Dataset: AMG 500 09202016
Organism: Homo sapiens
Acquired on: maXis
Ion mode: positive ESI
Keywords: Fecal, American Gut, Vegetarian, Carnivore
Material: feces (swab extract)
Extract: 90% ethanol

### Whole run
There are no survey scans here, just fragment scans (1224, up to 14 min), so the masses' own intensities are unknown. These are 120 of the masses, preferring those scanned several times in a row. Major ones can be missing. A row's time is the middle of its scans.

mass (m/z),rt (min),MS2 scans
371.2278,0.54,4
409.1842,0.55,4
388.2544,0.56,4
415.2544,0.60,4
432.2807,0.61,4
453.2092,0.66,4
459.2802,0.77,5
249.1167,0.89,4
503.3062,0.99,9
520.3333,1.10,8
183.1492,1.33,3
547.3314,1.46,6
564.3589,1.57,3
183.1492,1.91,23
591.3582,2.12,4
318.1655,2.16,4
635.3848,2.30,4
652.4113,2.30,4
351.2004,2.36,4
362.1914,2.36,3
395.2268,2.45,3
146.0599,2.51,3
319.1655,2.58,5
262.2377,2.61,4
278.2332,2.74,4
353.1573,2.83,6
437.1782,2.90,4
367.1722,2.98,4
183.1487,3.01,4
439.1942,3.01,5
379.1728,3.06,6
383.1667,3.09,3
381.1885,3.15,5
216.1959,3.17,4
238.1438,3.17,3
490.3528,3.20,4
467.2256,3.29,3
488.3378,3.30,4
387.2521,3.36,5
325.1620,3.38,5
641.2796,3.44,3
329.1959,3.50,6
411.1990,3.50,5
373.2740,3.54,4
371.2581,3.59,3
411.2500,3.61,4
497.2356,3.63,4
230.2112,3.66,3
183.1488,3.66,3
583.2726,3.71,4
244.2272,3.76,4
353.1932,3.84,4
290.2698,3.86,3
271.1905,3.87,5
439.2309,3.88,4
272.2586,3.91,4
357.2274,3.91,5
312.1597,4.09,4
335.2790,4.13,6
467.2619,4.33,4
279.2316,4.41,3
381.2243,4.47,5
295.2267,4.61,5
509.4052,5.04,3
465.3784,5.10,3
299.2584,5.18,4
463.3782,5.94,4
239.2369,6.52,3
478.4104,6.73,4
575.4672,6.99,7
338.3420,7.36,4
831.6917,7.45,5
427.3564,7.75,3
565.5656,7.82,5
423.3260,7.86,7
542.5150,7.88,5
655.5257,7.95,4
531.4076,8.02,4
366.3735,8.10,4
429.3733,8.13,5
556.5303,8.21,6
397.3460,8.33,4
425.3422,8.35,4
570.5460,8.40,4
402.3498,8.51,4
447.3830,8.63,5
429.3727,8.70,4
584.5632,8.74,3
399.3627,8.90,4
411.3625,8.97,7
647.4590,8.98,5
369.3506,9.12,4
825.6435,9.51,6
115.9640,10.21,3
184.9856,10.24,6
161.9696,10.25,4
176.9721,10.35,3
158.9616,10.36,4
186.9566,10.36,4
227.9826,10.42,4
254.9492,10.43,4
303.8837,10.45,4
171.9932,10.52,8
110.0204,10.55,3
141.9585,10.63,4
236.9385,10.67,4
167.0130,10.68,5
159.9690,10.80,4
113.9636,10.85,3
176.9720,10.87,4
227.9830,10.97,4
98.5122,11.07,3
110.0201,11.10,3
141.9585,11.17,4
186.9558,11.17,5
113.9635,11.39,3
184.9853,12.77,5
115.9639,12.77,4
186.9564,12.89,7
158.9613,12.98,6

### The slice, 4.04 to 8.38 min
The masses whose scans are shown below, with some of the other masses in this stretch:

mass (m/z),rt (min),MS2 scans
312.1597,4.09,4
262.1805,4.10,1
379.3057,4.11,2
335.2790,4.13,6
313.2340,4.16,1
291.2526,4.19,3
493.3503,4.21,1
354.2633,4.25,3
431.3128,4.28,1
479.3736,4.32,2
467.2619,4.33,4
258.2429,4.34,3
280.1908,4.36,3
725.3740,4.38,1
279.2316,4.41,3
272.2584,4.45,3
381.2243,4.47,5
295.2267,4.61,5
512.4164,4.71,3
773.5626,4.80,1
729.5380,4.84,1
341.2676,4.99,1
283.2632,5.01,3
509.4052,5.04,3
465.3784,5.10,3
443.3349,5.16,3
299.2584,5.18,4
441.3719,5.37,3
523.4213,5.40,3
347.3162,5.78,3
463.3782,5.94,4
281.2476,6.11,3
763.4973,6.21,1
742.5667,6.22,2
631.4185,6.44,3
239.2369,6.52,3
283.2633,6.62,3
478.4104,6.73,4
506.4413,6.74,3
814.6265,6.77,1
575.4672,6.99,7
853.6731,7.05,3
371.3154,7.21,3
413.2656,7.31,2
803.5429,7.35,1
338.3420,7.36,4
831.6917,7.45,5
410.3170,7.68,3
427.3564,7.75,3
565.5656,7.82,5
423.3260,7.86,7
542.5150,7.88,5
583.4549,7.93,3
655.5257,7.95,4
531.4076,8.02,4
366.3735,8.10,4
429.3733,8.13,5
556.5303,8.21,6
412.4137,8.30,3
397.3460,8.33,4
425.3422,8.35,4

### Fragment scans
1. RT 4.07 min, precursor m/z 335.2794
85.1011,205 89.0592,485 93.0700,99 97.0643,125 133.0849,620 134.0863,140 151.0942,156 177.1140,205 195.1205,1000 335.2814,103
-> Composition C18H39O5+; not identified further. This scan alone may not settle the call.

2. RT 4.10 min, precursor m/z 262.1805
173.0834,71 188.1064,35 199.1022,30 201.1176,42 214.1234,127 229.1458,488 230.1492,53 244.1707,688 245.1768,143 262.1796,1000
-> Losses from the precursor: H2O to 244.1707. Composition C16H24NO2+; not identified further. This scan alone may not settle the call.

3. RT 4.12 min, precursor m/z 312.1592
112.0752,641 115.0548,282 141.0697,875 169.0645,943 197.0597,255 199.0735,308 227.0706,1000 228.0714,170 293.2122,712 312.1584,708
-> Tentatively Piperettine, O=C(C=CC=CC=Cc1ccc2c(c1)OCO2)N1CCCCC1 (C19H21NO3, [M+H]+). Estimated probability 0.67. Likely class: Benzodioxoles.
Structure candidates for C19H21NO3 [M+H]+, most likely first: 0.67 Piperettine, O=C(C=CC=CC=Cc1ccc2c(c1)OCO2)N1CCCCC1; 0.33 something else

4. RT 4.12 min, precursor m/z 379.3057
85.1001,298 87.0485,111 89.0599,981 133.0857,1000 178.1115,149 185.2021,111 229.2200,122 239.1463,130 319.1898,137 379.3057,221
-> C20H43O6+; most likely C20H42O6 as [M+H]+. No structure assigned. This scan alone may not settle the call. Estimated probability 0.75.
Structure candidates for C20H42O6 [M+H]+, most likely first: 0.31 2-[2-[2-[2-(2-decoxyethoxy)ethoxy]ethoxy]ethoxy]ethanol, CCCCCCCCCCOCCOCCOCCOCCOCCO; 0.09 CC(C)CCCCCCCOCCOCCOCCOCCOCCO; 0.03 CCCCCCC(C)CCOCCOCCOCCOCCOCCO; 0.03 CCCCCCCCC(C)OCCOCCOCCOCCOCCO; 0.03 CCCCCCCC(C)COCCOCCOCCOCCOCCO; 0.51 something else

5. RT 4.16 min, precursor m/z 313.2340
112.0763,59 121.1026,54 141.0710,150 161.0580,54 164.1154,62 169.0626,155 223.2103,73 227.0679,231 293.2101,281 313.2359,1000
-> Best ion formula, uncertain: C16H34NaO4+. This ion alone may not settle the call.

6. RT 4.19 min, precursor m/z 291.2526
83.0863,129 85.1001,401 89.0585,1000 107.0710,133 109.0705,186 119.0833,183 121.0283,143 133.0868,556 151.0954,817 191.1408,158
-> Composition C16H35O4+; not identified further. This scan alone may not settle the call.

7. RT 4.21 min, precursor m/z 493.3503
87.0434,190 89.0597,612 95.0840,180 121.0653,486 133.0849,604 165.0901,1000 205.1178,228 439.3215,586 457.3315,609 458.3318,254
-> Best ion formula, uncertain: C29H49O6+. This scan alone may not settle the call. Estimated probability 0.52.

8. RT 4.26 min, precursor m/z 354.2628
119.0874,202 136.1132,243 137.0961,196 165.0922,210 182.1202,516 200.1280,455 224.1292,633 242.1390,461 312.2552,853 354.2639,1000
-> Composition C20H36NO4+; not identified further. This scan alone may not settle the call.

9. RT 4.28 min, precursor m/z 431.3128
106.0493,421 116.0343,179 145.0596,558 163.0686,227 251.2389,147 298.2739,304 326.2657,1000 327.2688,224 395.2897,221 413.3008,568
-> Losses from the precursor: H2O to 413.3008. Best ion formula, uncertain: C22H43N2O6+. This scan alone may not settle the call. Estimated probability 0.71.
Structure candidates for C22H42N2O6 [M+H]+, most likely first: 0.12 N-3-hydroxy-13-methyl-hexadecanoyl glycyl-serine, CC(C)CCCCCCCCCCCC(O)CC(=O)NCC(=O)NC(CO)C(=O)O; 0.03 CCCCCCCCCCCCCCC(O)CC(=O)NCC(=O)NC(CO)C(=O)O (in silico); 0.85 something else

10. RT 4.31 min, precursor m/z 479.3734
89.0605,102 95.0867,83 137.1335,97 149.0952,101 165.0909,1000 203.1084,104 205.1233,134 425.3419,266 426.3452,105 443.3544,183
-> Losses from the precursor: 3 H2O to 425.3419. Tentatively Cc1c(C)c2c(c(C)c1O)CCC(C)(CCCC(C)CCCC(C)(O)CCC(O)C(C)(C)O)O2 or a related isomer (C29H50O5, [M+H]+). This scan alone may not settle the call. Estimated probability 0.51.
Structure candidates for C29H50O5 [M+H]+, most likely first: 0.27 Cc1c(C)c2c(c(C)c1O)CCC(C)(CCCC(C)CCCC(C)(O)CCC(O)C(C)(C)O)O2; 0.06 Cc1c(C)c2c(c(C)c1O)CCC(C)(CCCC(CO)CCCC(CO)CCCC(C)CO)O2; 0.03 CCC(O)C(O)CCC(C)(O)CCCC(C)CCCC1(C)CCc2c(C)c(O)c(C)c(C)c2O1; 0.64 something else

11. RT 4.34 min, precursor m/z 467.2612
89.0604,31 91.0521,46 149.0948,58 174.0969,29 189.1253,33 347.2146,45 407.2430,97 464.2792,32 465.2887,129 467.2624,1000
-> Best ion formula, uncertain: C23H40NaO8+.

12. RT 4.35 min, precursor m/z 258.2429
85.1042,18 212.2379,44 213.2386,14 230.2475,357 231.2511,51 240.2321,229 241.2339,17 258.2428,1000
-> Losses from the precursor: H2O to 240.2321, CO to 230.2475, CH2O2 to 212.2379. Composition C15H32NO2+; not identified further. This scan alone may not settle the call. Estimated probability 0.97.

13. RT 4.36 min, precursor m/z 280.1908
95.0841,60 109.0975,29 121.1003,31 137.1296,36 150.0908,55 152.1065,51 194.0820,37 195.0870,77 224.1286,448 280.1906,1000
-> Losses from the precursor: C4H8 to 224.1286. By mass alone: 152.1065 C9H14NO+, 150.0908 C9H12NO+, 121.1003 C9H13+. Tentative formulas, best first: C16H26NO3+, score 0.38. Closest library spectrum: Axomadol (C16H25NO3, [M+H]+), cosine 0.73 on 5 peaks; too weak to name it.

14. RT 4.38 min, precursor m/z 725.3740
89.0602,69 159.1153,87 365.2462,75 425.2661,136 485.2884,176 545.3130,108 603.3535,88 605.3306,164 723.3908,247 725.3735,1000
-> Best ion formula, uncertain: C35H58NaO14+. This scan alone may not settle the call. Estimated probability 0.77.

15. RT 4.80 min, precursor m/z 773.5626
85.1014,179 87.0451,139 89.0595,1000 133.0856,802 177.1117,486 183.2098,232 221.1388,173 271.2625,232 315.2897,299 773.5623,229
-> Best ion formula, uncertain: C39H81O14+. This ion alone may not settle the call. Estimated probability 0.75.

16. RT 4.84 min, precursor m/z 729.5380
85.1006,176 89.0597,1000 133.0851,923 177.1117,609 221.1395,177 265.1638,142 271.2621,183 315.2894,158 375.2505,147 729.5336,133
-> C37H77O13+; most likely C37H76O13 as [M+H]+. No structure assigned. Estimated probability 0.89. Likely class: Organooxygen compounds.
Structure candidates for C37H76O13 [M+H]+, most likely first: 0.31 CCCCCCCCCCCCCOCCOCCOCCOCCOCCOCCOCCOCCOCCOCCOCCOCCO; 0.06 CC(C)CCCCCCCCCCOCCOCCOCCOCCOCCOCCOCCOCCOCCOCCOCCOCCO; 0.05 CCCCCCC(CCCCC)COCCOCCOCCOCCOCCOCCOCCOCCOCCOCCOCCOCCO; 0.04 CCCCCCCC(CCCCC)OCCOCCOCCOCCOCCOCCOCCOCCOCCOCCOCCOCCO; 0.54 something else

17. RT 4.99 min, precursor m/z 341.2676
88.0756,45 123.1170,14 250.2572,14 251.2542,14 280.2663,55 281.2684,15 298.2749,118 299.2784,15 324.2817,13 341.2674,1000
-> By mass alone: 123.1170 C9H15+, 88.0756 C4H10NO+.

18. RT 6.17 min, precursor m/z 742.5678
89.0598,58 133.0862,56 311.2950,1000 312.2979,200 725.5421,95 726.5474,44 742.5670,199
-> Tentatively CCCCCCCCCCCCCCCCCC(=O)OCCOCCOCCOCCOCCOCCOCCOCCOCCOCCO or a related isomer (C38H76O12, [M+NH4]+). Estimated probability 0.69. Likely class: Fatty Acyls.

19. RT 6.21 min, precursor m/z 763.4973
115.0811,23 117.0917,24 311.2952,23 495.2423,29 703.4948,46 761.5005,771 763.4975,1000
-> Appears at about the same time as scan 18, and together they fit one molecule, C38H76O12, as [M+NH4]+ there and [M+K]+ here. So this ion is probably C38H76KO12+.

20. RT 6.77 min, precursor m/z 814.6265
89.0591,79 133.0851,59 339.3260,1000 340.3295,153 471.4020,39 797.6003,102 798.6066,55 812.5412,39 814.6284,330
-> Losses from the precursor: NH3 to 797.6003. C42H88NO13+; most likely C42H84O13 as [M+NH4]+. No structure assigned. Estimated probability 0.81.
Structure candidates for C42H84O13 [M+NH4]+, most likely first: 0.19 CCCCCCCCCCCCCCCCCCCC(=O)OCCOCCOCCOCCOCCOCCOCCOCCOCCOCCOCCO (in silico); 0.81 something else

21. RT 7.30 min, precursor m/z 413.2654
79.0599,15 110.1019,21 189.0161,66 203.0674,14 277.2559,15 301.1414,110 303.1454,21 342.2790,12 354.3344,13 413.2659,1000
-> Tentatively Dioctyl Phthalate, CCCCCCCCOC(=O)c1ccccc1C(=O)OCCCCCCCC or a related isomer (C24H38O4, [M+Na]+). Estimated probability 0.58. Likely class: Benzene and substituted derivatives.

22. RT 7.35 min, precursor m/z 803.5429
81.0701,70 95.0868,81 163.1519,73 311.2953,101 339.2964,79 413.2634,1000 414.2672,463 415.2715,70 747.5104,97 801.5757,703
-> Appears at about the same time as scan 21, and the two masses fit one molecule, C24H38O4, as [M+Na]+ there and [2M+Na]+ here. The ion is then C48H76NaO8+.

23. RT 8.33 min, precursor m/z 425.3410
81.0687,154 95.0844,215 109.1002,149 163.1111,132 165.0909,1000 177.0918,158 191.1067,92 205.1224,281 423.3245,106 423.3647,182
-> C29H45O2+; most likely C29H44O2 as [M+H]+. No structure assigned. Estimated probability 0.89. Likely class: Prenol lipids.
Structure candidates for C29H44O2 [M+H]+, most likely first: 0.47 alpha-Tocotrienol, CC(C)=CCCC(C)=CCCC(C)=CCCC1(C)CCc2c(C)c(O)c(C)c(C)c2O1; 0.10 C=C(C)CCCC(C)=CCCC(C)=CCCC1(C)CCc2c(C)c(O)c(C)c(C)c2O1; 0.08 CCc1c(O)cc(C)c2c1CCC(C)(CCC=C(C)CCC=C(C)CCC=C(C)C)O2; 0.03 COc1cc2c(c(C)c1C)OC(C)(CCC=C(C)CCC=C(C)CCC=C(C)C)CC2; 0.32 something else

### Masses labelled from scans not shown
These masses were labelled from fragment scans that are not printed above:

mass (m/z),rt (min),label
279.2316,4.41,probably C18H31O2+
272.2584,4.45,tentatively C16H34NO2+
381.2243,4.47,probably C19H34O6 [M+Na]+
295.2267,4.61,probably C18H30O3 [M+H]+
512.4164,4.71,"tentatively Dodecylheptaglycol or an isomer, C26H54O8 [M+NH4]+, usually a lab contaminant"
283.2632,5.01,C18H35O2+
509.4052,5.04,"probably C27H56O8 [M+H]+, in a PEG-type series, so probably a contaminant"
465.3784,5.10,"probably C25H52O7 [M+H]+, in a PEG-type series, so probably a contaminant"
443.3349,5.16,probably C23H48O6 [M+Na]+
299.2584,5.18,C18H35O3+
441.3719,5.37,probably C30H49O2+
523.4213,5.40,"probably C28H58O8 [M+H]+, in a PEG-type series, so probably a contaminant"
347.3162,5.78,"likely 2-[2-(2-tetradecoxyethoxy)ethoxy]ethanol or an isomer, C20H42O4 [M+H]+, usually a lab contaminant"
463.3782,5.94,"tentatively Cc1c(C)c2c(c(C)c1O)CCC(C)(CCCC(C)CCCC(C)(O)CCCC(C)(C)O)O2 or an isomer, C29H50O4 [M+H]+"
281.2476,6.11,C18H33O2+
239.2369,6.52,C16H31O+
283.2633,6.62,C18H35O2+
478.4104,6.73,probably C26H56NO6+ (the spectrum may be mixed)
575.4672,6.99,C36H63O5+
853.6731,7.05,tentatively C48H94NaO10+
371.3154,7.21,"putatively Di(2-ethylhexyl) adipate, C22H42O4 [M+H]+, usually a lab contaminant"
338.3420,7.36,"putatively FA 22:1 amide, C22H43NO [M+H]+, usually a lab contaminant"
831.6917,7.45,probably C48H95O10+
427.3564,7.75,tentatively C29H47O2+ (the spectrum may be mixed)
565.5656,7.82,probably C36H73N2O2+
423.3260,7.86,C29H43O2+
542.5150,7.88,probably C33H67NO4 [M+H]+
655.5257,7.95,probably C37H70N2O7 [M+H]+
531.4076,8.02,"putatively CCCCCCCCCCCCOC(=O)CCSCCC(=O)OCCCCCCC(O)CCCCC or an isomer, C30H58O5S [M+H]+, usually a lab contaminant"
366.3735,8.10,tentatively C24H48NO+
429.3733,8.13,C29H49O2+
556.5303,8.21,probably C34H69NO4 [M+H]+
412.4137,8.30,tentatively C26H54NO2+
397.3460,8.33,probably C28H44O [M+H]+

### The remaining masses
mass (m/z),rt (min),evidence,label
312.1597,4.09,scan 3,"tentatively Piperettine, C19H21NO3 [M+H]+"
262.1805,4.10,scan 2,probably C16H24NO2+
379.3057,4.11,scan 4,"probably C20H42O6 [M+H]+, in a PEG-type series, so probably a contaminant"
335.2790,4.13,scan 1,"probably C18H39O5+, in a PEG-type series, so probably a contaminant"
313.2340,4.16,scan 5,tentatively C16H34NaO4+
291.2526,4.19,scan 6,"probably C16H35O4+, in a PEG-type series, so probably a contaminant"
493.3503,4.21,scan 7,tentatively C29H49O6+
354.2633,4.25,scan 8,probably C20H36NO4+
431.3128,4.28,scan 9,tentatively C22H43N2O6+
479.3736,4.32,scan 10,"tentatively Cc1c(C)c2c(c(C)c1O)CCC(C)(CCCC(C)CCCC(C)(O)CCC(O)C(C)(C)O)O2 or an isomer, C29H50O5 [M+H]+"
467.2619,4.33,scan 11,tentatively C23H40NaO8+
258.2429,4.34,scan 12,probably C15H32NO2+
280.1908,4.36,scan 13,unassigned
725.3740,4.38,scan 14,tentatively C35H58NaO14+
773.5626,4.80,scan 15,"tentatively C39H81O14+, in a PEG-type series, so probably a contaminant"
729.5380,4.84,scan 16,"probably C37H76O13 [M+H]+, in a PEG-type series, so probably a contaminant"
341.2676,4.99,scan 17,unassigned
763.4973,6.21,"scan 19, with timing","probably [M+K]+ of the molecule that gives 742.5667 (C38H76O12), usually a lab contaminant"
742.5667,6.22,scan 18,"tentatively CCCCCCCCCCCCCCCCCC(=O)OCCOCCOCCOCCOCCOCCOCCOCCOCCOCCO or an isomer, C38H76O12 [M+NH4]+, usually a lab contaminant"
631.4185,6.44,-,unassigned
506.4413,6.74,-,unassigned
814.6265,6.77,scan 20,probably C42H84O13 [M+NH4]+
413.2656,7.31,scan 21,"tentatively Dioctyl Phthalate or an isomer, C24H38O4 [M+Na]+, usually a lab contaminant"
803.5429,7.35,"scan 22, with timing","probably [2M+Na]+ of the molecule that gives 413.2656 (tentatively Dioctyl Phthalate or an isomer), usually a lab contaminant"
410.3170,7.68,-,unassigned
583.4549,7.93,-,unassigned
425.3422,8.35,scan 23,probably C29H44O2 [M+H]+

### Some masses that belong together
- At 6.22 min, 2 masses probably come from one molecule, tentatively CCCCCCCCCCCCCCCCCC(=O)OCCOCCOCCOCCOCCOCCOCCOCCOCCOCCO or an isomer (C38H76O12), usually a lab contaminant: 742.5667 [M+NH4]+ and 763.4973 [M+K]+.
- At 7.31 min, 2 masses probably come from one molecule, tentatively Dioctyl Phthalate or an isomer (C24H38O4), usually a lab contaminant: 413.2656 [M+Na]+ and 803.5429 [2M+Na]+.